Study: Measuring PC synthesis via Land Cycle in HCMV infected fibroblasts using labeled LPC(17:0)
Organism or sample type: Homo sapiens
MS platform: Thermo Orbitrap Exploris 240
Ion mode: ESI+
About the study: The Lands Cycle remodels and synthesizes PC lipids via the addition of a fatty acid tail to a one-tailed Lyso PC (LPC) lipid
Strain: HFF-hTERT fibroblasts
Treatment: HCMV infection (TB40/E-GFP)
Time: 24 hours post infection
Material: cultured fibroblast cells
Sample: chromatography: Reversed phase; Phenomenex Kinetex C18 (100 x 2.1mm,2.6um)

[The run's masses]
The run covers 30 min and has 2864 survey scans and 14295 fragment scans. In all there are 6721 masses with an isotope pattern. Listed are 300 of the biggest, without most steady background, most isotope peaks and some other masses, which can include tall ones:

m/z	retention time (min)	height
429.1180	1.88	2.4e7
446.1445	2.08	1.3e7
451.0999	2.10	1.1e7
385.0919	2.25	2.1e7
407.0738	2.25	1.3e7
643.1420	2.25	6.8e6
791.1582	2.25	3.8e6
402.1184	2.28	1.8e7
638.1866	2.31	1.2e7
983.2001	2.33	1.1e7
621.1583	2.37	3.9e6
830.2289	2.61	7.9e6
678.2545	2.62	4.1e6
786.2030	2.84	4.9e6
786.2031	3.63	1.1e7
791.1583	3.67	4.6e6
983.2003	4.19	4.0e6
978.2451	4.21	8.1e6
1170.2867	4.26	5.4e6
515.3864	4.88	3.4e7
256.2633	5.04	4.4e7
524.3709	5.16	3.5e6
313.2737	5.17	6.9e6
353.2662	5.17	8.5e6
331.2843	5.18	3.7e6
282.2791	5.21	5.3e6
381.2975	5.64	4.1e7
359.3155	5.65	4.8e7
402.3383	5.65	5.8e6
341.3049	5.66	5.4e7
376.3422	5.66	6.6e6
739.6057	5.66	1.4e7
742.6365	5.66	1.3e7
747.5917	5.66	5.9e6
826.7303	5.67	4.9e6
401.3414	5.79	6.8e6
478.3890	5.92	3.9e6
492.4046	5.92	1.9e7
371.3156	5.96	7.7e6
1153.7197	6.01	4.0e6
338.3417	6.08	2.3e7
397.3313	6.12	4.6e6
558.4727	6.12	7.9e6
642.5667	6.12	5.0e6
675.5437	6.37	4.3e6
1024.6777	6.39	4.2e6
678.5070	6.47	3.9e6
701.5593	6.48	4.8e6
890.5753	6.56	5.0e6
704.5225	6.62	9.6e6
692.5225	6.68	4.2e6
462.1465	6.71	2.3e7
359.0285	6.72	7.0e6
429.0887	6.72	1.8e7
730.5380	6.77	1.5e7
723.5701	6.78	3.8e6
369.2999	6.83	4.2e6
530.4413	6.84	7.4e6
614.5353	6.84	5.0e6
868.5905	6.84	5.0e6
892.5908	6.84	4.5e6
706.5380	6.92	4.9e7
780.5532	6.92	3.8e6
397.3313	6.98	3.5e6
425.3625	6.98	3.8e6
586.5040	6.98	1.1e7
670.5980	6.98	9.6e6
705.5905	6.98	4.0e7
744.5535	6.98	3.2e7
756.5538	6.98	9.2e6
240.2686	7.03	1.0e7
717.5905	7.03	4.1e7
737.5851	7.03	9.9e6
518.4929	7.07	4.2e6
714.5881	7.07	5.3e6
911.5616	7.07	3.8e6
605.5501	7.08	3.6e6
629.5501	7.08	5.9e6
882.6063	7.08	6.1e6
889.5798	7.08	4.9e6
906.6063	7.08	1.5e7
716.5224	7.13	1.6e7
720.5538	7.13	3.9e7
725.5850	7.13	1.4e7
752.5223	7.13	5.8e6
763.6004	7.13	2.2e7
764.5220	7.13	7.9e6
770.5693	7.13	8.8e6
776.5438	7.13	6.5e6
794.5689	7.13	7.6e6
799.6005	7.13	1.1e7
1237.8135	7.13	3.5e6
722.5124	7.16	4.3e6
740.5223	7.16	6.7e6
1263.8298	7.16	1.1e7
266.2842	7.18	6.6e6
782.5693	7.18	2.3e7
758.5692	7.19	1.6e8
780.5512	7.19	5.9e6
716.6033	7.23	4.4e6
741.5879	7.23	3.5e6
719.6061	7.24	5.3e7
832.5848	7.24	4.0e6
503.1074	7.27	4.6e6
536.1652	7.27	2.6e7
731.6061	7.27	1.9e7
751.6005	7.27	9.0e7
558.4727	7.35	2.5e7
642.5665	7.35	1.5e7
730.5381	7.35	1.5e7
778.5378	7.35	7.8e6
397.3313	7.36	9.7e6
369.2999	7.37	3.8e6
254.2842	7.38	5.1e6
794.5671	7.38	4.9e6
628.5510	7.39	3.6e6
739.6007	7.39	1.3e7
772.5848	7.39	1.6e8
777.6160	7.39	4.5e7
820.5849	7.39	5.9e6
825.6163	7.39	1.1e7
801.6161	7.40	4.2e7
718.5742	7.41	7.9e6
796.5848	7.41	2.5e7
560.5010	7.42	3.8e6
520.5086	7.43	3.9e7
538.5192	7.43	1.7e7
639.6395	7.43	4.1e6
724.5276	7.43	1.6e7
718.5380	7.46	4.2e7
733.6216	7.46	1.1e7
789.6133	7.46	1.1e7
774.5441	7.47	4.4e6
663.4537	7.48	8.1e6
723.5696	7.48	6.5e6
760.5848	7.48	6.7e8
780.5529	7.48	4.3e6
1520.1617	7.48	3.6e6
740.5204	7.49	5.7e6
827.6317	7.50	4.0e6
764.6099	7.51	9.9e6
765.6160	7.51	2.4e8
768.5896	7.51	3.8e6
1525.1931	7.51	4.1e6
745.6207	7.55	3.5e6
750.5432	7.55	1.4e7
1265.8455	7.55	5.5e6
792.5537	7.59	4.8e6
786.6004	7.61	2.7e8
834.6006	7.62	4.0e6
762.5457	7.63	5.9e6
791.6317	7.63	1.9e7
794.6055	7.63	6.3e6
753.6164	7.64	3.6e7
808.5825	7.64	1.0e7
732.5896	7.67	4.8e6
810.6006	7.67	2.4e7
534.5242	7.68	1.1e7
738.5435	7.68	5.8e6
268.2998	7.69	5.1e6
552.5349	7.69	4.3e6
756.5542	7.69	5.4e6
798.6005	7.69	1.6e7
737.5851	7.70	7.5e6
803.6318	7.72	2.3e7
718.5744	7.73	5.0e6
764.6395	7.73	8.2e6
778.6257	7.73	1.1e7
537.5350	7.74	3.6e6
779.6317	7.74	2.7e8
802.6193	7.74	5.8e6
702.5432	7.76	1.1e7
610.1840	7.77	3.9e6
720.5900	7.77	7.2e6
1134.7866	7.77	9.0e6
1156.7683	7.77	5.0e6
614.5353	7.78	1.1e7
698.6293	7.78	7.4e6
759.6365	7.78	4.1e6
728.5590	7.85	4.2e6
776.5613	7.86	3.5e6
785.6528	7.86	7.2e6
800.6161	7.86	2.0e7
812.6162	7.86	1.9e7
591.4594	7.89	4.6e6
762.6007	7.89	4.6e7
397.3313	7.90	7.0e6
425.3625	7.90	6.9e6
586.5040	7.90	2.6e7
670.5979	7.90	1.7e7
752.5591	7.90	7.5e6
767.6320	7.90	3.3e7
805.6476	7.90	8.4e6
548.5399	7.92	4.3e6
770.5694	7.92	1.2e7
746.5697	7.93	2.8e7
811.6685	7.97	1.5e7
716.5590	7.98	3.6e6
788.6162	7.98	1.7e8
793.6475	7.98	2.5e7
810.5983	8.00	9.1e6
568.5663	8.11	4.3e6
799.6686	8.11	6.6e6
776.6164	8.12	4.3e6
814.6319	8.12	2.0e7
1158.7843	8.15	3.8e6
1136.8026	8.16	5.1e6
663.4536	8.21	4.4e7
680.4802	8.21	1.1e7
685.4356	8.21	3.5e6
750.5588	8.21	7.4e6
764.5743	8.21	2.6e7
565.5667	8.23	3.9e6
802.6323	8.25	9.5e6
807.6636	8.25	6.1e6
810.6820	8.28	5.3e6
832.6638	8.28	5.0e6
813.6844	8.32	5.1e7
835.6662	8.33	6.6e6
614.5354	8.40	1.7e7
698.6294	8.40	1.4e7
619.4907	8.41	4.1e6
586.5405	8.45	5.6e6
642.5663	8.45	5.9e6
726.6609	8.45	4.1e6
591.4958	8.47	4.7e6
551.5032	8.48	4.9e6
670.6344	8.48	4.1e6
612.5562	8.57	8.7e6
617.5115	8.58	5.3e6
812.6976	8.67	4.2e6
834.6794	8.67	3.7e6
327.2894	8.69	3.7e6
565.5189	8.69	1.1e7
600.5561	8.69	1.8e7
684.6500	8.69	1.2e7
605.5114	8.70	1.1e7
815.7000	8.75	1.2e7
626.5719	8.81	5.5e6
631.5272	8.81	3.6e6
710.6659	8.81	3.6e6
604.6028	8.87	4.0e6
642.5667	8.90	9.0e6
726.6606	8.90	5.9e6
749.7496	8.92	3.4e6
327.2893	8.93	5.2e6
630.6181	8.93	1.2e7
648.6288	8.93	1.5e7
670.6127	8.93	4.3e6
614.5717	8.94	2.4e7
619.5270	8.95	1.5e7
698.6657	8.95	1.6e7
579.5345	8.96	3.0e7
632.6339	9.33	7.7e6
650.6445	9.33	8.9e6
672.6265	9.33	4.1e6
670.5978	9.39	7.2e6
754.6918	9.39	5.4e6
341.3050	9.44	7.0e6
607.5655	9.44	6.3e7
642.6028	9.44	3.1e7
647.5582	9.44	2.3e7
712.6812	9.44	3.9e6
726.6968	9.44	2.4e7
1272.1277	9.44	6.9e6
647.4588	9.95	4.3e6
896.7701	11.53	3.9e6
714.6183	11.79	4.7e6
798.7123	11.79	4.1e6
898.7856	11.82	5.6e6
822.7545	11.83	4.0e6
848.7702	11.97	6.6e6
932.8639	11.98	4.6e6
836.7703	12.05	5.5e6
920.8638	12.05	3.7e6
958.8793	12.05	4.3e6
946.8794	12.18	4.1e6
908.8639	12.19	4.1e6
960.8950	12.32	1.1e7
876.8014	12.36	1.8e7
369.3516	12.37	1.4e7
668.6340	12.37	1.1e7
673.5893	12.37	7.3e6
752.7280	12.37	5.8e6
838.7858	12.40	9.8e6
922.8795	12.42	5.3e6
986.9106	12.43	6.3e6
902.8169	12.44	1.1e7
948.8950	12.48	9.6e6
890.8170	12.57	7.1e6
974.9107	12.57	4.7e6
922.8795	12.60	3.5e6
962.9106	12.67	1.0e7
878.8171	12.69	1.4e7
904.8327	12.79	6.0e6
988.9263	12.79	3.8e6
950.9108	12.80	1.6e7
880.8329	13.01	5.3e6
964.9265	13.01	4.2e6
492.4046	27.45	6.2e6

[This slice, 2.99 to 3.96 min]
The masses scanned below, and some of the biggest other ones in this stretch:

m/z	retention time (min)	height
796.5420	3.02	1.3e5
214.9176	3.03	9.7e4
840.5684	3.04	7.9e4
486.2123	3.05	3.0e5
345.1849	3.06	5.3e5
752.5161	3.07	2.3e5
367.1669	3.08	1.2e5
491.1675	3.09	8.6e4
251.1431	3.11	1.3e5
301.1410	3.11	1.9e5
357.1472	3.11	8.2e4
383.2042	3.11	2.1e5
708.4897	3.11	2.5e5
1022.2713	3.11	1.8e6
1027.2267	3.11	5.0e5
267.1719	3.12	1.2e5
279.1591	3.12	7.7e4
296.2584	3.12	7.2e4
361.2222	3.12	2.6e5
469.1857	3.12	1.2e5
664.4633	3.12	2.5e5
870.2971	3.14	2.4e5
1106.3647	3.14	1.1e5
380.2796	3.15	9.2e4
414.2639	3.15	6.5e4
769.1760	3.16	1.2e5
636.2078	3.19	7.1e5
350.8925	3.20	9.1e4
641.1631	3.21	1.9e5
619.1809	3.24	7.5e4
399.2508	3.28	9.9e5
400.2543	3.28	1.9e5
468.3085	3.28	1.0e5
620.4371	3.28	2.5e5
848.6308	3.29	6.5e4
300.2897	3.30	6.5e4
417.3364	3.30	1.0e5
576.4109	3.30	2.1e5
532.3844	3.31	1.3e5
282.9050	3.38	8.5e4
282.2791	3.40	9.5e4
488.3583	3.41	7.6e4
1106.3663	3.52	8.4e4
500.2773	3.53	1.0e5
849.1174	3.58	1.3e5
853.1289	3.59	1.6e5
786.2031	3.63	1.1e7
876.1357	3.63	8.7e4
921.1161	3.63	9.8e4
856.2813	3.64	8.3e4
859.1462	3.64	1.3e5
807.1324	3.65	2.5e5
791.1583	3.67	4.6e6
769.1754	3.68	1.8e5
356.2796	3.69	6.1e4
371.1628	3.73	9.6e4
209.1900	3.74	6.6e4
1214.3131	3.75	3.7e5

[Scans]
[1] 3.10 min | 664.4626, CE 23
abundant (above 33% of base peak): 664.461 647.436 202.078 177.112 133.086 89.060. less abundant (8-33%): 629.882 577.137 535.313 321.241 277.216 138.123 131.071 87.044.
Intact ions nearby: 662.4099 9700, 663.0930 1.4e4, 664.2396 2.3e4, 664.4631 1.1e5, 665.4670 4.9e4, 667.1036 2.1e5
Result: Ion C34H66NO11+, likely [M+NH4]+ of C34H62O11; structure open.
Candidates for C34H62O11 [M+NH4]+, with the chance of each:
  Oxtoxynol-10, CC(C)(C)CC(C)(C)c1ccc(OCCOCCOCCOCCOCCOCCOCCOCCOCCOCCO)cc1, p=0.50
  CCCCCC(C)(C)c1ccc(OCCOCCOCCOCCOCCOCCOCCOCCOCCOCCO)cc1, p=0.04
  not listed, p=0.46
Peak formulas, by exact mass:
  m/z 87.044 C4H7O2+
  m/z 89.060 C4H9O2+
  m/z 131.071 C6H11O3+
  m/z 133.086 C6H13O3+
  m/z 177.112 C8H17O4+
  m/z 202.078 C16H10+•
  m/z 277.216 C18H29O2+
  m/z 647.436 C34H63O11+ (NH3 lost)
  m/z 664.461 precursor

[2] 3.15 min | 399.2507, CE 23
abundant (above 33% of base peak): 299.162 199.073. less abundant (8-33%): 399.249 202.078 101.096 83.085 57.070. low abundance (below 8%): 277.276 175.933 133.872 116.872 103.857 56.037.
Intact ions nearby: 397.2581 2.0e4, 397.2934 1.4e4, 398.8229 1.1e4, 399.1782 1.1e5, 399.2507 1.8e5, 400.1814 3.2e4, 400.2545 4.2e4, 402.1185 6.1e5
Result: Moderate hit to Tri(butoxyethyl)phosphate, CCCCOCCOP(=O)(OCCOCCCC)OCCOCCCC; C18H39O7P as [M+H]+. The formula is firmer than the structure.
Peak formulas, by exact mass:
  m/z 57.070 C4H9+
  m/z 83.085 C6H11+
  m/z 101.096 C6H13O+
  m/z 199.073 C6H16O5P+
  m/z 299.162 C12H28O6P+
  m/z 399.249 precursor

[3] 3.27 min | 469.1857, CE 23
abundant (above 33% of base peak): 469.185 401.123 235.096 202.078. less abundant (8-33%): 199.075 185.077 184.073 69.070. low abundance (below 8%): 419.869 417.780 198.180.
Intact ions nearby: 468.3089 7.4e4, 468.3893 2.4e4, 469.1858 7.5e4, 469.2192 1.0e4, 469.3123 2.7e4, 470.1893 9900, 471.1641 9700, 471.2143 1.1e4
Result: Tentative composition C26H29O8+.
Candidates for C26H28O8 [M+H]+, with the chance of each:
  CC1(C)COC(=O)c2ccc(cc2)C(=O)OCC(C)(C)COC(=O)c2ccc(cc2)C(=O)OC1, p=0.10
  not listed, p=0.90
Peak formulas, by exact mass:
  m/z 69.070 C5H9+
  m/z 199.075 C13H11O2+
  m/z 202.078 C16H10+•
  m/z 235.096 C13H15O4+
  m/z 401.123 C21H21O8+ (C5H8 lost)
  m/z 469.185 precursor

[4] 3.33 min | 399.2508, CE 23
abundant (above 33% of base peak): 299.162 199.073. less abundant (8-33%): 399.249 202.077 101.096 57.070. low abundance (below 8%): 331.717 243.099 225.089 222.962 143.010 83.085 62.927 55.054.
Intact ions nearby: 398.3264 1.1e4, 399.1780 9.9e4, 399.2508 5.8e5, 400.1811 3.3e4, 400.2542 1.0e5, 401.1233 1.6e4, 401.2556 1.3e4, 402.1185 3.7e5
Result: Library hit: Tri(butoxyethyl)phosphate; C18H39O7P; [M+H]+; O(CCOCCCC)P(=O)(OCCOCCCC)OCCOCCCC.
Peak formulas, by exact mass:
  m/z 55.054 C4H7+
  m/z 57.070 C4H9+ (piece *CCCC)
  m/z 83.085 C6H11+
  m/z 101.096 C6H13O+ (piece *CCOCCCC)
  m/z 143.010 C2H8O5P+
  m/z 199.073 C6H16O5P+
  m/z 225.089 C8H18O5P+
  m/z 243.099 C8H20O6P+
  m/z 299.162 C12H28O6P+ (piece *OP(=O)(OCCOCCCC)OCCOCCCC)
  m/z 399.249 precursor

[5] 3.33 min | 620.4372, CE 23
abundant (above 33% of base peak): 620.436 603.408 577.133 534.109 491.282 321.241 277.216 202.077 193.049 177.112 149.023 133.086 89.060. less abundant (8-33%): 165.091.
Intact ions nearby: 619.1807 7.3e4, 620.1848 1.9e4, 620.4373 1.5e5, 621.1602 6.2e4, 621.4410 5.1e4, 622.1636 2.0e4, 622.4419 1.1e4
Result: Ion C32H62NO10+, likely [M+NH4]+ of C32H58O10; structure open.
Candidates for C32H58O10 [M+NH4]+, with the chance of each:
  Igepal CA, CC(C)(C)CC(C)(C)c1ccc(OCCOCCOCCOCCOCCOCCOCCOCCOCCO)cc1, p=0.49
  CCCCCCCCc1ccc(OCCOCCOCCOCCOCCOCCOCCOCCOCCO)cc1, p=0.13
  not listed, p=0.38
Peak formulas, by exact mass:
  m/z 89.060 C4H9O2+
  m/z 133.086 C6H13O3+
  m/z 149.023 C8H5O3+
  m/z 165.091 C10H13O2+
  m/z 177.112 C8H17O4+
  m/z 193.049 C10H9O4+
  m/z 202.077 C16H10+•
  m/z 277.216 C18H29O2+
  m/z 321.241 C20H33O3+
  m/z 603.408 C32H59O10+ (NH3 lost)
  m/z 620.436 precursor

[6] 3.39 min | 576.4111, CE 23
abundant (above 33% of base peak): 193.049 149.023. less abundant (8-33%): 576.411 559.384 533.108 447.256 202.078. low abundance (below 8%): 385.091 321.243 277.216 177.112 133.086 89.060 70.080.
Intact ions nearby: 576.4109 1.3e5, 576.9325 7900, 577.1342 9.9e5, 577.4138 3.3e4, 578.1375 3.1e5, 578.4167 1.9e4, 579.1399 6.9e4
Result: Ion C30H58NO9+, likely [M+NH4]+ of C30H54O9; structure open.
Candidates for C30H54O9 [M+NH4]+, with the chance of each:
  Anapoe-X-114, CC(C)(C)CC(C)(C)c1ccc(OCCOCCOCCOCCOCCOCCOCCOCCO)cc1, p=0.48
  CCCCCCCCc1ccc(OCCOCCOCCOCCOCCOCCOCCOCCO)cc1, p=0.04
  not listed, p=0.48
Peak formulas, by exact mass:
  m/z 89.060 C4H9O2+
  m/z 133.086 C6H13O3+
  m/z 149.023 C8H5O3+
  m/z 177.112 C8H17O4+
  m/z 193.049 C10H9O4+
  m/z 277.216 C18H29O2+
  m/z 559.384 C30H55O9+ (NH3 lost)
  m/z 576.411 precursor

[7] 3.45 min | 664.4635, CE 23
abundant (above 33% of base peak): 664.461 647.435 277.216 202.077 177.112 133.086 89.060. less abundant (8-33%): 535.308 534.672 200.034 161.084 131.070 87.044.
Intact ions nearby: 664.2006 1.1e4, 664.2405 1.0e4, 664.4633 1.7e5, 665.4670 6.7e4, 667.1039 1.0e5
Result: Ion C34H66NO11+, likely [M+NH4]+ of C34H62O11; structure open.
Candidates for C34H62O11 [M+NH4]+, with the chance of each:
  Oxtoxynol-10, CC(C)(C)CC(C)(C)c1ccc(OCCOCCOCCOCCOCCOCCOCCOCCOCCOCCO)cc1, p=0.50
  CCCCCC(C)(C)c1ccc(OCCOCCOCCOCCOCCOCCOCCOCCOCCOCCO)cc1, p=0.04
  not listed, p=0.46
Peak formulas, by exact mass:
  m/z 87.044 C4H7O2+
  m/z 89.060 C4H9O2+
  m/z 131.070 C6H11O3+
  m/z 133.086 C6H13O3+
  m/z 161.084 C10H11NO+•
  m/z 177.112 C8H17O4+
  m/z 200.034 C11H6NO3+
  m/z 202.077 C16H10+•
  m/z 277.216 C18H29O2+
  m/z 647.435 C34H63O11+ (NH3 lost)
  m/z 664.461 precursor

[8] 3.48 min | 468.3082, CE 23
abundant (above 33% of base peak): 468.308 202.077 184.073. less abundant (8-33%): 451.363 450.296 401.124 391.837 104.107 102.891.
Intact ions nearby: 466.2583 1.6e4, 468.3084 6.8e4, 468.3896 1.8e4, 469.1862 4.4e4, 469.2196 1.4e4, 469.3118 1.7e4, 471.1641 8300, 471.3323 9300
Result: LPC 14:0, C22H46NO7P, [M+H]+; lysophosphatidylcholine by its class-specific fragments. Branching and the place of the chain on the backbone are not determined.
Peak formulas, by exact mass:
  m/z 104.107 C5H14NO+
  m/z 184.073 C5H15NO4P+
  m/z 450.296 C22H45NO6P+ (H2O lost)
  m/z 468.308 precursor

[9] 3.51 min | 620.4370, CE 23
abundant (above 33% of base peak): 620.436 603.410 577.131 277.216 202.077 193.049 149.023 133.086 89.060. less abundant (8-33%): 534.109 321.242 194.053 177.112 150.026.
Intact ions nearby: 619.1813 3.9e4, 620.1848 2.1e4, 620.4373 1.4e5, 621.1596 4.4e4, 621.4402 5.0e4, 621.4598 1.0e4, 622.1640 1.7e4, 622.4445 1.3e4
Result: Ion C32H62NO10+, likely [M+NH4]+ of C32H58O10; structure open.
Candidates for C32H58O10 [M+NH4]+, with the chance of each:
  Igepal CA, CC(C)(C)CC(C)(C)c1ccc(OCCOCCOCCOCCOCCOCCOCCOCCOCCO)cc1, p=0.49
  CCCCCCCCc1ccc(OCCOCCOCCOCCOCCOCCOCCOCCOCCO)cc1, p=0.13
  not listed, p=0.38
Peak formulas, by exact mass:
  m/z 89.060 C4H9O2+
  m/z 133.086 C6H13O3+
  m/z 149.023 C8H5O3+
  m/z 177.112 C8H17O4+
  m/z 193.049 C10H9O4+
  m/z 202.077 C16H10+•
  m/z 277.216 C18H29O2+
  m/z 321.242 C20H33O3+
  m/z 603.410 C32H59O10+ (NH3 lost)
  m/z 620.436 precursor

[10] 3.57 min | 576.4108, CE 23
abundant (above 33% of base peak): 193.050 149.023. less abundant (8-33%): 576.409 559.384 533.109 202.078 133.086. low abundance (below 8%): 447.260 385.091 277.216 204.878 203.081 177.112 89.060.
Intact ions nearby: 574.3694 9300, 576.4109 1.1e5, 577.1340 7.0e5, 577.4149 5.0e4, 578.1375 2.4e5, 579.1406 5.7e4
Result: Ion C30H58NO9+, likely [M+NH4]+ of C30H54O9; structure open. Class: Benzene and substituted derivatives.
Candidates for C30H54O9 [M+NH4]+, with the chance of each:
  Anapoe-X-114, CC(C)(C)CC(C)(C)c1ccc(OCCOCCOCCOCCOCCOCCOCCOCCO)cc1, p=0.48
  CCCCCCCCc1ccc(OCCOCCOCCOCCOCCOCCOCCOCCO)cc1, p=0.04
  not listed, p=0.48
Peak formulas, by exact mass:
  m/z 89.060 C4H9O2+
  m/z 133.086 C6H13O3+
  m/z 149.023 C8H5O3+
  m/z 177.112 C8H17O4+
  m/z 193.050 C10H9O4+
  m/z 202.078 C16H10+•
  m/z 277.216 C18H29O2+
  m/z 559.384 C30H55O9+ (NH3 lost)
  m/z 576.409 precursor

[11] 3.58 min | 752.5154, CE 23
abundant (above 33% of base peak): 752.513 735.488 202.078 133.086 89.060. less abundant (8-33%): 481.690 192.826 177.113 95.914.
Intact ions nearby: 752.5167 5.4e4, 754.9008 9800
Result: [M+NH4]+ of C38H70O13; best candidate, uncertain: CC(C)(C)CC(C)(C)c1ccc(OCCOCCOCCOCCOCCOCCOCCOCCOCCOCCOCCOCCO)cc1.
Candidates for C38H70O13 [M+NH4]+, with the chance of each:
  CC(C)(C)CC(C)(C)c1ccc(OCCOCCOCCOCCOCCOCCOCCOCCOCCOCCOCCOCCO)cc1, p=0.63
  CCCCCCCCc1ccc(OCCOCCOCCOCCOCCOCCOCCOCCOCCOCCOCCOCCO)cc1, p=0.04
  not listed, p=0.33
Peak formulas, by exact mass:
  m/z 89.060 C4H9O2+
  m/z 133.086 C6H13O3+
  m/z 177.113 C8H17O4+
  m/z 202.078 C16H10+•
  m/z 735.488 C38H71O13+ (NH3 lost)
  m/z 752.513 precursor

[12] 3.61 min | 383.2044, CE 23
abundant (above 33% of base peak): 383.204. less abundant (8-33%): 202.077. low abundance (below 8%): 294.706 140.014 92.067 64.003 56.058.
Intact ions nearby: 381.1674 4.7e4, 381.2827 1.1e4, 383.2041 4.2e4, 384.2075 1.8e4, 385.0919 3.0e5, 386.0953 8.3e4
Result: Tentative composition C18H32NaO7+. This scan alone may not settle the call.

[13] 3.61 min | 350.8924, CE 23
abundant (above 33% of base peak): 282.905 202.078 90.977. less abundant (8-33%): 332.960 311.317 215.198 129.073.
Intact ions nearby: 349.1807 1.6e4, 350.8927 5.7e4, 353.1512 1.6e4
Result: Likely inorganic or metal-containing ion.

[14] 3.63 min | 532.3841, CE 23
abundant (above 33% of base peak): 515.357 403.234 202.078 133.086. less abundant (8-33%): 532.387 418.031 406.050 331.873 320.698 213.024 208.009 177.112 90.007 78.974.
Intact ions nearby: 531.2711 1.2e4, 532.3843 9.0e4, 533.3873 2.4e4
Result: Ion formula C28H54NO8+; adduct and structure open.
Peak formulas, by exact mass:
  m/z 202.078 C16H10+•
  m/z 208.009 C5H6NO8+
  m/z 403.234 C20H35O8+
  m/z 515.357 C28H51O8+ (NH3 lost)
  m/z 532.387 precursor

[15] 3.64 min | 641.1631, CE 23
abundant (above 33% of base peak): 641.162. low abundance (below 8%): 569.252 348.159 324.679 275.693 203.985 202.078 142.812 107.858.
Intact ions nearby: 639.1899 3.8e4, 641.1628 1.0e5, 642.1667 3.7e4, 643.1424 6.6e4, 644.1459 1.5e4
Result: Tentative composition C33H30NaO12+. This ion alone may not settle the call.

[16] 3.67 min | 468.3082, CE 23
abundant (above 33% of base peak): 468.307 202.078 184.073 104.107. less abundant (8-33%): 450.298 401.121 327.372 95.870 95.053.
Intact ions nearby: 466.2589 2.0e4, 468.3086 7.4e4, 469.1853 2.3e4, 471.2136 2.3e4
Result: Level 3: LPC 14:0 | C22H46NO7P | [M+H]+.
Peak formulas, by exact mass:
  m/z 104.107 C5H14NO+
  m/z 184.073 C5H15NO4P+
  m/z 450.298 C22H45NO6P+ (H2O lost)
  m/z 468.307 precursor

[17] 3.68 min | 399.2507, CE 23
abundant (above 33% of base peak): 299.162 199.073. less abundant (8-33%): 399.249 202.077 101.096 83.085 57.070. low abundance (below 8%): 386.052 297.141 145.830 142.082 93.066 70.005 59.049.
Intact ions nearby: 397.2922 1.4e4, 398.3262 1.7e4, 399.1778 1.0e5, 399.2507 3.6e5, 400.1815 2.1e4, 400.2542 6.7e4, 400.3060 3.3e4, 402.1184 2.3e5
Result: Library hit: Tri(butoxyethyl)phosphate; C18H39O7P; [M+H]+; CCCCOCCOP(=O)(OCCOCCCC)OCCOCCCC.
Peak formulas, by exact mass:
  m/z 57.070 C4H9+ (piece *CCCC)
  m/z 59.049 C3H7O+
  m/z 83.085 C6H11+
  m/z 101.096 C6H13O+ (piece *CCOCCCC)
  m/z 199.073 C6H16O5P+
  m/z 299.162 C12H28O6P+ (piece *OP(=O)(OCCOCCCC)OCCOCCCC)
  m/z 399.249 precursor

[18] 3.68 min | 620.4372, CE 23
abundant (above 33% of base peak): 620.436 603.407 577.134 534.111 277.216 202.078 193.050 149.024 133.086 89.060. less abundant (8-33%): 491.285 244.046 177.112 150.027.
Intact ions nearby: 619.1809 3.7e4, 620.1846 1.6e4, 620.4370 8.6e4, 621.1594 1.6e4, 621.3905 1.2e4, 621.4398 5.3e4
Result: Ion C32H62NO10+, likely [M+NH4]+ of C32H58O10; structure open.
Candidates for C32H58O10 [M+NH4]+, with the chance of each:
  Igepal CA, CC(C)(C)CC(C)(C)c1ccc(OCCOCCOCCOCCOCCOCCOCCOCCOCCO)cc1, p=0.49
  CCCCCCCCc1ccc(OCCOCCOCCOCCOCCOCCOCCOCCOCCO)cc1, p=0.13
  not listed, p=0.38
Peak formulas, by exact mass:
  m/z 89.060 C4H9O2+
  m/z 133.086 C6H13O3+
  m/z 149.024 C8H5O3+
  m/z 177.112 C8H17O4+
  m/z 193.050 C10H9O4+
  m/z 202.078 C16H10+•
  m/z 244.046 C9H10NO7+
  m/z 277.216 C18H29O2+
  m/z 491.285 C24H43O10+
  m/z 620.436 precursor

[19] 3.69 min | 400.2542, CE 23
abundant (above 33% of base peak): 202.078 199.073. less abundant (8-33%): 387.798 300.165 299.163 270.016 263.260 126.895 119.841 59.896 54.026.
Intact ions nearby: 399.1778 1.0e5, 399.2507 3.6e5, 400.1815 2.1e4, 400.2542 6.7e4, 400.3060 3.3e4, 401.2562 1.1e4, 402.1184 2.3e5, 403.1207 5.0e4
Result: Ion formula C18H40O7P+; adduct and structure open. The selected precursor is its M+1 isotope peak.

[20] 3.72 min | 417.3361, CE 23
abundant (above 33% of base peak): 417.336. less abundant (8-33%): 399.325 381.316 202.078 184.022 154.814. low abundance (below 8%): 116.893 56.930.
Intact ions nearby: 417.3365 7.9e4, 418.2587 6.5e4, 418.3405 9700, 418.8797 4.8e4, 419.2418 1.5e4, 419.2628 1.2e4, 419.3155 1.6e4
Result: Tentative composition C27H45O3+.

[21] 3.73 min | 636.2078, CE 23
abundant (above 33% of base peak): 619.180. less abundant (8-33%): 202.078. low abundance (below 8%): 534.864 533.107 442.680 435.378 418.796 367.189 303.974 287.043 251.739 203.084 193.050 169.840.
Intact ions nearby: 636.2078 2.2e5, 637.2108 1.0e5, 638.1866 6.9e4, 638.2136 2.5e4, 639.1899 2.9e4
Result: Elutes with scan 15, and the two masses fit one molecule, C33H30O12, as [M+Na]+ there and [M+NH4]+ here. That would make the ion C33H34NO12+.
Peak formulas, by exact mass:
  m/z 193.050 C10H9O4+
  m/z 202.078 C16H10+•
  m/z 203.084 C16H11+
  m/z 533.107 C28H21O11+
  m/z 619.180 C33H31O12+ (NH3 lost)

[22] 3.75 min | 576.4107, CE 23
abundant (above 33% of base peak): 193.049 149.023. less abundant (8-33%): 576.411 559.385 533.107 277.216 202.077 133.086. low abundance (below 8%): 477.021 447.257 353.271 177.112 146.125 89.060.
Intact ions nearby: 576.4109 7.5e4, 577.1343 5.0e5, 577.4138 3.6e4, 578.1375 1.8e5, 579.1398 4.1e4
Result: Ion C30H58NO9+, likely [M+NH4]+ of C30H54O9; structure open. Class: Benzene and substituted derivatives.
Candidates for C30H54O9 [M+NH4]+, with the chance of each:
  Anapoe-X-114, CC(C)(C)CC(C)(C)c1ccc(OCCOCCOCCOCCOCCOCCOCCOCCO)cc1, p=0.48
  CCCCCCCCc1ccc(OCCOCCOCCOCCOCCOCCOCCOCCO)cc1, p=0.04
  not listed, p=0.48
Peak formulas, by exact mass:
  m/z 89.060 C4H9O2+
  m/z 133.086 C6H13O3+
  m/z 149.023 C8H5O3+
  m/z 177.112 C8H17O4+
  m/z 193.049 C10H9O4+
  m/z 202.077 C16H10+•
  m/z 277.216 C18H29O2+
  m/z 447.257 C22H39O9+
  m/z 559.385 C30H55O9+ (NH3 lost)
  m/z 576.411 precursor

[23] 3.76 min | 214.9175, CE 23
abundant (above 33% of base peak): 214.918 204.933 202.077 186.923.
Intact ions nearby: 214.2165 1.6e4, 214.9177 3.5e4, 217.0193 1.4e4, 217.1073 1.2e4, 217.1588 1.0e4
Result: Tentative composition C5HClNaO4S+. This scan alone may not settle the call.

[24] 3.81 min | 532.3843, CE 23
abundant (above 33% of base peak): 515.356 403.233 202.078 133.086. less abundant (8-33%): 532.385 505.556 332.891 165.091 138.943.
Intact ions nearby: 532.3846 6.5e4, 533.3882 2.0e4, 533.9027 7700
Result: [M+NH4]+ of C28H50O8; best candidate, uncertain: CC(C)(C)CC(C)(C)c1ccc(OCCOCCOCCOCCOCCOCCOCCO)cc1.
Candidates for C28H50O8 [M+NH4]+, with the chance of each:
  CC(C)(C)CC(C)(C)c1ccc(OCCOCCOCCOCCOCCOCCOCCO)cc1, p=0.66
  CCCCCC(C)(C)c1ccc(OCCOCCOCCOCCOCCOCCOCCO)cc1, p=0.04
  not listed, p=0.30
Peak formulas, by exact mass:
  m/z 165.091 C10H13O2+
  m/z 202.078 C16H10+•
  m/z 403.233 C20H35O8+
  m/z 532.385 precursor

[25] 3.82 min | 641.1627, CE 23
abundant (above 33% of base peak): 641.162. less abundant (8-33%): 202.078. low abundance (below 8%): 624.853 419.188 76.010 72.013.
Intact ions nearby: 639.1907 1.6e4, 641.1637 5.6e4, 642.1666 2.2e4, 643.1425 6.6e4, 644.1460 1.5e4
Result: Tentative composition C33H30NaO12+. This ion alone may not settle the call.

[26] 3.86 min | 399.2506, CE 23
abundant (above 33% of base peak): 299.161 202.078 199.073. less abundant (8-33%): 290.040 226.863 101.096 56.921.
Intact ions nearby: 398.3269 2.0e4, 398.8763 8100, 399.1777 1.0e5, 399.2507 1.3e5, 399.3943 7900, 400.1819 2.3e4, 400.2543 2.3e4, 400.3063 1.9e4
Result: Likely Tri(butoxyethyl)phosphate, CCCCOCCOP(=O)(OCCOCCCC)OCCOCCCC (C18H39O7P, [M+H]+).
Candidates for C18H39O7P [M+H]+, with the chance of each:
  Tri(butoxyethyl)phosphate, CCCCOCCOP(=O)(OCCOCCCC)OCCOCCCC, p=0.77
  tris[2-(2-methylpropoxy)ethyl] phosphate, CC(C)COCCOP(=O)(OCCOCC(C)C)OCCOCC(C)C, p=0.03
  not listed, p=0.20
Peak formulas, by exact mass:
  m/z 101.096 C6H13O+ (piece *CCOCCCC)
  m/z 199.073 C6H16O5P+
  m/z 299.161 C12H28O6P+ (piece *OP(=O)(OCCOCCCC)OCCOCCCC)

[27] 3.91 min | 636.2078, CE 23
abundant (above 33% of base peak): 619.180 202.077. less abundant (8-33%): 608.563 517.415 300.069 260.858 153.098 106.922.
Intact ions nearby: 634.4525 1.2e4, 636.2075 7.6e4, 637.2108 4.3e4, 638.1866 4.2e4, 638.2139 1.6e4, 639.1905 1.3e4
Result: This mass peaks at the same time as that of scan 15, and together they fit one molecule, C33H30O12, as [M+Na]+ there and [M+NH4]+ here. That would make the ion C33H34NO12+.
Peak formulas, by exact mass:
  m/z 202.077 C16H10+•
  m/z 619.180 C33H31O12+ (NH3 lost)

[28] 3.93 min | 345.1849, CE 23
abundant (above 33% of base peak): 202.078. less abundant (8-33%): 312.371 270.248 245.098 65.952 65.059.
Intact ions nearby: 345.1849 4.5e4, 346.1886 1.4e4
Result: Candidate ion formulas, none certain: C24H25O2+ 0.15.

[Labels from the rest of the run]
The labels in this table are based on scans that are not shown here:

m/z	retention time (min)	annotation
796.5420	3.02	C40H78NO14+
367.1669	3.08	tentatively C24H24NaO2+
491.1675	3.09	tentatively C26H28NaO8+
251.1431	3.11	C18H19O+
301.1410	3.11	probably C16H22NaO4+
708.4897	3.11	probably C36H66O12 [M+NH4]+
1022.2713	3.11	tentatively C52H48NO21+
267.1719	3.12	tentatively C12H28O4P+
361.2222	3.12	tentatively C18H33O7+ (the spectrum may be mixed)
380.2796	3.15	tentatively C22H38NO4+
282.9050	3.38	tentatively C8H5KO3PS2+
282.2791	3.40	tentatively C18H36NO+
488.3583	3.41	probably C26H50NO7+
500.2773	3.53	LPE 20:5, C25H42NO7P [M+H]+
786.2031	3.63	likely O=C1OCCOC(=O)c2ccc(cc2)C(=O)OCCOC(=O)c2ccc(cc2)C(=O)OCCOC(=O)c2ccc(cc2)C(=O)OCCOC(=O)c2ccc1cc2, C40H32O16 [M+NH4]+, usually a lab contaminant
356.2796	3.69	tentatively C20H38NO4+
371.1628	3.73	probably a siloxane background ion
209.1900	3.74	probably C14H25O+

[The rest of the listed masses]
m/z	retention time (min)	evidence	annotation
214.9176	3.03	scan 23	tentatively C5HClNaO4S+
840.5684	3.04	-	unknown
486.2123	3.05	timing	probably [M+NH4]+ of the molecule that gives 491.1675 (tentatively C26H28O8)
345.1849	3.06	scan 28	unknown
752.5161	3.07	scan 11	tentatively CC(C)(C)CC(C)(C)c1ccc(OCCOCCOCCOCCOCCOCCOCCOCCOCCOCCOCCOCCO)cc1, C38H70O13 [M+NH4]+, usually a lab contaminant
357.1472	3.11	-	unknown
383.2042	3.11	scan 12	tentatively C18H32NaO7+
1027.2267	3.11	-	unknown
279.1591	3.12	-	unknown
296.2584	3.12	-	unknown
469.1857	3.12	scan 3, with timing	probably [M+H]+ of the molecule that gives 491.1675 (tentatively C26H28O8)
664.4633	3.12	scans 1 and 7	probably C34H62O11 [M+NH4]+
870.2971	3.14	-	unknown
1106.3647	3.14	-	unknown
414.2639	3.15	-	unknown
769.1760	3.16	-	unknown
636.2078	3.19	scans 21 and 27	tentatively C33H34NO12+, which with 619.1809 and 641.1631 fits [M+NH4]+ of C33H30O12
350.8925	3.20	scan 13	probably an inorganic or metal-containing ion
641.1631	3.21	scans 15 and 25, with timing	probably [M+Na]+ of the molecule that gives 636.2078 (tentatively C33H30O12)
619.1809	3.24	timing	probably [M+H]+ of the molecule that gives 636.2078 (tentatively C33H30O12)
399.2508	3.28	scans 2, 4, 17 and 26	putatively Tri(butoxyethyl)phosphate, C18H39O7P [M+H]+, usually a lab contaminant
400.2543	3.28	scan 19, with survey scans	probably an isotope peak of 399.2508
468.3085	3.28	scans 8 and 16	LPC 14:0, C22H46NO7P [M+H]+
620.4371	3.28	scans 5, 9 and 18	probably C32H58O10 [M+NH4]+
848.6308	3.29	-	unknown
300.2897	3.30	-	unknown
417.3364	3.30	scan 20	tentatively C27H45O3+
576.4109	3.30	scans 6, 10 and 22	probably C30H54O9 [M+NH4]+
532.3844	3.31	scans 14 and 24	tentatively CC(C)(C)CC(C)(C)c1ccc(OCCOCCOCCOCCOCCOCCOCCO)cc1, C28H50O8 [M+NH4]+, usually a lab contaminant
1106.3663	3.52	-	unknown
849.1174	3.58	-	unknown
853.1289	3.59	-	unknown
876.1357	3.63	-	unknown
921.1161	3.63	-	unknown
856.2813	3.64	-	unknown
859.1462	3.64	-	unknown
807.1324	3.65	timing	probably [M+K]+ of the molecule that gives 786.2031 (C40H32O16), usually a lab contaminant
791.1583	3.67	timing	probably [M+Na]+ of the molecule that gives 786.2031 (C40H32O16), usually a lab contaminant
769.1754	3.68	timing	probably [M+H]+ of the molecule that gives 786.2031 (C40H32O16), usually a lab contaminant
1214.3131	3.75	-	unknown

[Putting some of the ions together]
- At 3.09 min, 3 masses probably come from one molecule, C26H28O8: 491.1675 [M+Na]+, 469.1857 [M+H]+ and 486.2123 [M+NH4]+.
- At 3.19 min, 3 masses probably come from one molecule, C33H30O12: 636.2078 [M+NH4]+, 619.1809 [M+H]+ and 641.1631 [M+Na]+.
- At 3.63 min, 4 masses probably come from one molecule, likely O=C1OCCOC(=O)c2ccc(cc2)C(=O)OCCOC(=O)c2ccc(cc2)C(=O)OCCOC(=O)c2ccc(cc2)C(=O)OCCOC(=O)c2ccc1cc2 (C40H32O16), usually a lab contaminant: 786.2031 [M+NH4]+, 769.1754 [M+H]+, 791.1583 [M+Na]+ and 807.1324 [M+K]+.